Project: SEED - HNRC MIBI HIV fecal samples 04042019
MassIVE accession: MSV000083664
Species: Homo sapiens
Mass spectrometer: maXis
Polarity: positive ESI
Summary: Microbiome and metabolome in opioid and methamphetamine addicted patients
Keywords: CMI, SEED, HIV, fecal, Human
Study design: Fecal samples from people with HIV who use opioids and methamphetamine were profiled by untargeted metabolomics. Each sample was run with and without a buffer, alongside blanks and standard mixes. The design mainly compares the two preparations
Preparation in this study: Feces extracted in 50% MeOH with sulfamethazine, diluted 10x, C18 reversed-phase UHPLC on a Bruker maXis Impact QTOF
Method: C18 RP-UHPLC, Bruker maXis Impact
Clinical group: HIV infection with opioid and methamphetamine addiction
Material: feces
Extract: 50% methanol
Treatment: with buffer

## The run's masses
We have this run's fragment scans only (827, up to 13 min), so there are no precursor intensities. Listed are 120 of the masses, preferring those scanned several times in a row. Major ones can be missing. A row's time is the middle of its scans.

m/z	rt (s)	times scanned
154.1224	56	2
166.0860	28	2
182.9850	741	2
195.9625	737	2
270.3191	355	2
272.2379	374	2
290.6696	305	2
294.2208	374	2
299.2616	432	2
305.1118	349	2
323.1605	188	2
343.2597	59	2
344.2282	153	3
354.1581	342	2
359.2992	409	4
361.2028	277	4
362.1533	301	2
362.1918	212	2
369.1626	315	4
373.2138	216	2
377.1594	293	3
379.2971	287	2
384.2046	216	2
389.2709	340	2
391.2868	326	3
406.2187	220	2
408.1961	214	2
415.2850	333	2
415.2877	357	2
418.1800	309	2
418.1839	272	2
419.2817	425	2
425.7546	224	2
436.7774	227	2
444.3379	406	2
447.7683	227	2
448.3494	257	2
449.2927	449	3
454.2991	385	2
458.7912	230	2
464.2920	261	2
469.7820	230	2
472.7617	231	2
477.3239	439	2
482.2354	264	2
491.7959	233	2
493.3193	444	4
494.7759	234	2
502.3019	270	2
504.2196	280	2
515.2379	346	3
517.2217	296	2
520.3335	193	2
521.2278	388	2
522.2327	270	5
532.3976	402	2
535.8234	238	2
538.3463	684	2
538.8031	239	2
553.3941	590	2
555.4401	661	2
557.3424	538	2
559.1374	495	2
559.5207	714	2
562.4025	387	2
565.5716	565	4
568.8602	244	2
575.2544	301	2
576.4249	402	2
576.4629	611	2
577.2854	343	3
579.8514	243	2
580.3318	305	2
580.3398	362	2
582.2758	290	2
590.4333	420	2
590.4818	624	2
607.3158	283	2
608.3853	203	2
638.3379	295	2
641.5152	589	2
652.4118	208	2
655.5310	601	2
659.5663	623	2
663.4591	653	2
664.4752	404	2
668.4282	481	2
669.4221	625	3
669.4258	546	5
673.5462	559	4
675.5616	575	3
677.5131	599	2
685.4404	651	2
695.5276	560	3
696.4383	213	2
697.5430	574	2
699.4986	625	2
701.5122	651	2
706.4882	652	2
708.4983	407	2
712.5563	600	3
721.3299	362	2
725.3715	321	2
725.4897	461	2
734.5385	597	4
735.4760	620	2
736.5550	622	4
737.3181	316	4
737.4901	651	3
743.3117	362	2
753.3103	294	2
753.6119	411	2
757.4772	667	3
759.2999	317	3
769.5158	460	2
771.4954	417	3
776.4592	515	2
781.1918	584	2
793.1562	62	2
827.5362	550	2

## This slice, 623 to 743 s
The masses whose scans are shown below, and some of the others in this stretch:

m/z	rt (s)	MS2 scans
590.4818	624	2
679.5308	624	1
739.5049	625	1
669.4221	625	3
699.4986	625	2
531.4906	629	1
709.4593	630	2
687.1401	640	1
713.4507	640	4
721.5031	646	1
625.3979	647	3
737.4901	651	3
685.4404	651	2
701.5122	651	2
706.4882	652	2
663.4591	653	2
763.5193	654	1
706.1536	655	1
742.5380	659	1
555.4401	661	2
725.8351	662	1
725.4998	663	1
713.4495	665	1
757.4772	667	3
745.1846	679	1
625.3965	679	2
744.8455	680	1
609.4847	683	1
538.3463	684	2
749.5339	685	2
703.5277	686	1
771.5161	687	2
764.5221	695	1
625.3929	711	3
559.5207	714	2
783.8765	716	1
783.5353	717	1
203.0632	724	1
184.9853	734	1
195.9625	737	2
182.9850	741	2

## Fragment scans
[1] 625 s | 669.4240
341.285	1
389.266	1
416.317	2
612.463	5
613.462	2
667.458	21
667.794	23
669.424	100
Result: Tentative composition C34H62NaO11+. Another ion of the same compound would help confirm this.

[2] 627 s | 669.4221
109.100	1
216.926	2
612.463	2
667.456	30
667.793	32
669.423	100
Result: Composition C34H62NaO11+; not identified further. Another ion of the same compound would help confirm this.

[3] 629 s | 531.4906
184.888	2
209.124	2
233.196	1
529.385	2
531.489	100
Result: Composition C32H64N2NaO2+; not identified further. Another ion of the same compound would help confirm this.

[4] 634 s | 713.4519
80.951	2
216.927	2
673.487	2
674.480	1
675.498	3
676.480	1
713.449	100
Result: Tentative composition C36H66NaO12+. Another ion of the same compound would help confirm this.

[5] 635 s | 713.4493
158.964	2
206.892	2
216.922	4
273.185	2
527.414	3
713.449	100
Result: Tentative composition C36H66NaO12+. Another ion of the same compound would help confirm this.

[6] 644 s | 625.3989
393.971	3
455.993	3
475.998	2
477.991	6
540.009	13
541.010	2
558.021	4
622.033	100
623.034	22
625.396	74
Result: Tentative composition C32H58NaO10+. Another ion of the same compound would help confirm this. Some main peaks are unassigned, so the spectrum may be mixed.

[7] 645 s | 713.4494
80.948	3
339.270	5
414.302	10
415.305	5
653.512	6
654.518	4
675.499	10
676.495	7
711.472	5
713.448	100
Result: Tentative composition C36H66NaO12+. Another ion of the same compound would help confirm this.

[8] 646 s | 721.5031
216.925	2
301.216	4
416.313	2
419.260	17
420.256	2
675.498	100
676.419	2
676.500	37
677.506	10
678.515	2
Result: Losses from the precursor: CH2O2 to 675.498.

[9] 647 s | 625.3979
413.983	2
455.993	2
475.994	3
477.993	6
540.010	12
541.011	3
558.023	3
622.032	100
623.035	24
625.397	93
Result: Tentative composition C32H58NaO10+. Another ion of the same compound would help confirm this. Some main peaks are unassigned, so the spectrum may be mixed.

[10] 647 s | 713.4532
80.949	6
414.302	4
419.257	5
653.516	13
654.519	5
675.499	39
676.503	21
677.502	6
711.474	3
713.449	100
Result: Tentative composition C36H66NaO12+. Another ion of the same compound would help confirm this.

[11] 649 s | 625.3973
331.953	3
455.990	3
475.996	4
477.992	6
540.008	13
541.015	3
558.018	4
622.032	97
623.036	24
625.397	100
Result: Tentative composition C32H58NaO10+. Another ion of the same compound would help confirm this. Some main peaks are unassigned, so the spectrum may be mixed.

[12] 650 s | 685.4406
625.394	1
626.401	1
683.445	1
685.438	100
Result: Composition C42H63NaO4P+; not identified further. Another ion of the same compound would help confirm this.

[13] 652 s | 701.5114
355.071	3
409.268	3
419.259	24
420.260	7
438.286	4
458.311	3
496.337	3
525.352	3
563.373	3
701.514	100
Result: Tentative formulas, best first: C39H74O8P+, score 0.19.

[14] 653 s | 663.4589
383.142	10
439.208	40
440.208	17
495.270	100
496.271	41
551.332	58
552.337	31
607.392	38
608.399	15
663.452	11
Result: Level 2: Tris(2,4-di-tert-butylphenyl)phosphate | C42H63O4P | [M+H]+ | CC(C)(C)c1ccc(OP(=O)(Oc2ccc(C(C)(C)C)cc2C(C)(C)C)Oc2ccc(C(C)(C)C)cc2C(C)(C)C)c(C(C)(C)C)c1.
Peaks: 663.452 precursor | 607.392 C38H56O4P+ | 551.332 C34H48O4P+ | 383.142 C22H24O4P+

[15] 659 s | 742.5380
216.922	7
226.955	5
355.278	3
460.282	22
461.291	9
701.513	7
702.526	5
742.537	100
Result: Tentative composition C39H78NNaO8P+. A better scan would help confirm this. (p = 0.73)

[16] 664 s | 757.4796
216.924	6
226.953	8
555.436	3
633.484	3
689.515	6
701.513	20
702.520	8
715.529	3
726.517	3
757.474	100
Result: Tentative composition C39H70N2O10P+. A better scan would help confirm this.

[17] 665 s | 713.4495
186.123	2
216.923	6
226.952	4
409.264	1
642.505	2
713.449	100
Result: Tentative composition C36H66NaO12+. Another ion of the same compound would help confirm this.

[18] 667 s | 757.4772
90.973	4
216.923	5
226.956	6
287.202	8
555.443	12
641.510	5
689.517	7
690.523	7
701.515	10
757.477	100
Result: Probably PS 33:5, C39H66NO10P, as [M+NH4]+. (p = 0.72).
Peaks: 757.477 precursor | 641.510 C36H69N2O7+ | 287.202 C19H27O2+ | 226.956 C4H4O9P+

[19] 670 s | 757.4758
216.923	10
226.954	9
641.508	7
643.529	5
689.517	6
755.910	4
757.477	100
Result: Tentative composition C39H70N2O10P+. A better scan would help confirm this.

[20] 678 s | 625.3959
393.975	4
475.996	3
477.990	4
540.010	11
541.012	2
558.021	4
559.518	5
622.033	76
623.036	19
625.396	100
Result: Tentative composition C32H58NaO10+. Another ion of the same compound would help confirm this. Some main peaks are unassigned, so the spectrum may be mixed.

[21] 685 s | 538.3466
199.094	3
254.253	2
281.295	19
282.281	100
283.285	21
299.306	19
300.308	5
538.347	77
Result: Unknown.

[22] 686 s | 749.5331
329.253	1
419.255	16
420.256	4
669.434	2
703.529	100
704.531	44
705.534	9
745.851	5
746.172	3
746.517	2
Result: Tentative formulas, best first: C42H73N2O9+, score 0.33. Losses from the precursor: CH2O2 to 703.529.

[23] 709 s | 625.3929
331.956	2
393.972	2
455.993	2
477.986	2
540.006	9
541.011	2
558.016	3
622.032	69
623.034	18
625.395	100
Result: Tentative composition C32H58NaO10+. Another ion of the same compound would help confirm this.

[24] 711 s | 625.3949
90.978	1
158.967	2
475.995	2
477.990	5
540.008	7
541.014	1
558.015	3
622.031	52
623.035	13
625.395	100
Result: Tentative composition C32H58NaO10+. Another ion of the same compound would help confirm this.

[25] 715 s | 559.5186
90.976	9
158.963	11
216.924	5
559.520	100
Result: Reads as inorganic or metal-containing ion. A better scan would help confirm this. (p = 0.77)

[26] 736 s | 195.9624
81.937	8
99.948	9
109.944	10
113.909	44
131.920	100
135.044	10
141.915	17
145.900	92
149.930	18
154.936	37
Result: Reads as inorganic or metal-containing ion. (p = 0.80)

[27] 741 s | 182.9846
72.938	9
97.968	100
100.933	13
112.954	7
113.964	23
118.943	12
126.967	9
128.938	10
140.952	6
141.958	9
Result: Reads as inorganic or metal-containing ion. (p = 0.80)

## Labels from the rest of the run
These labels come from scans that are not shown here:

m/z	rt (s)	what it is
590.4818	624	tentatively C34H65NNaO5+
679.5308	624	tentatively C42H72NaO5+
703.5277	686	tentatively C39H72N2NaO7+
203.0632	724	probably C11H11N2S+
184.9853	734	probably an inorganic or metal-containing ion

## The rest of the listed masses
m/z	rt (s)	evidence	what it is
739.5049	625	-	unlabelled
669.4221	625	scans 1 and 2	tentatively C34H62NaO11+
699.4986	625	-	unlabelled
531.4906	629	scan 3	probably C32H64N2NaO2+
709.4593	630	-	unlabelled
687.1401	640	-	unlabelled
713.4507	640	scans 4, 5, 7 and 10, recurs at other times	tentatively C36H66NaO12+ (perhaps background, or a peak's tail)
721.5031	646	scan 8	unlabelled
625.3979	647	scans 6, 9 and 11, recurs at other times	tentatively C32H58NaO10+ (the spectrum may be mixed) (perhaps background, or a peak's tail)
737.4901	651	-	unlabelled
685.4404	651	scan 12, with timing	probably [M+Na]+ of the molecule that gives 663.4591 (putatively Tris(2,4-di-tert-butylphenyl)phosphate), usually a lab contaminant
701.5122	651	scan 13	unlabelled
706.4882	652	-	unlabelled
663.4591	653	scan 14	putatively Tris(2,4-di-tert-butylphenyl)phosphate, C42H63O4P [M+H]+, usually a lab contaminant
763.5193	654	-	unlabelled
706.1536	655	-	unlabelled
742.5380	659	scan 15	tentatively C39H78NNaO8P+
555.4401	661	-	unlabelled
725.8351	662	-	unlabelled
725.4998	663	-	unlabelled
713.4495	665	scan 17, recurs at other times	tentatively C36H66NaO12+ (perhaps background, or a peak's tail)
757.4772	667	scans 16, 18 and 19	likely PS 33:5, C39H66NO10P [M+NH4]+
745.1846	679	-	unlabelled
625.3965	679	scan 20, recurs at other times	tentatively C32H58NaO10+ (the spectrum may be mixed) (perhaps background, or a peak's tail)
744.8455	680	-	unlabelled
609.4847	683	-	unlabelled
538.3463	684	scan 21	unlabelled
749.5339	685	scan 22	unlabelled
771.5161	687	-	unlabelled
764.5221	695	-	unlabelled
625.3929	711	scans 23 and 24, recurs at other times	tentatively C32H58NaO10+ (perhaps background, or a peak's tail)
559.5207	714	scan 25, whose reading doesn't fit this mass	unlabelled
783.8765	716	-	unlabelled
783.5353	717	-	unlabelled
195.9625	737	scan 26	probably an inorganic or metal-containing ion
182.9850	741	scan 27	probably an inorganic or metal-containing ion

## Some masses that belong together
- At 653 s, 2 masses probably come from one molecule, putatively Tris(2,4-di-tert-butylphenyl)phosphate (C42H63O4P), usually a lab contaminant: 663.4591 [M+H]+ and 685.4404 [M+Na]+.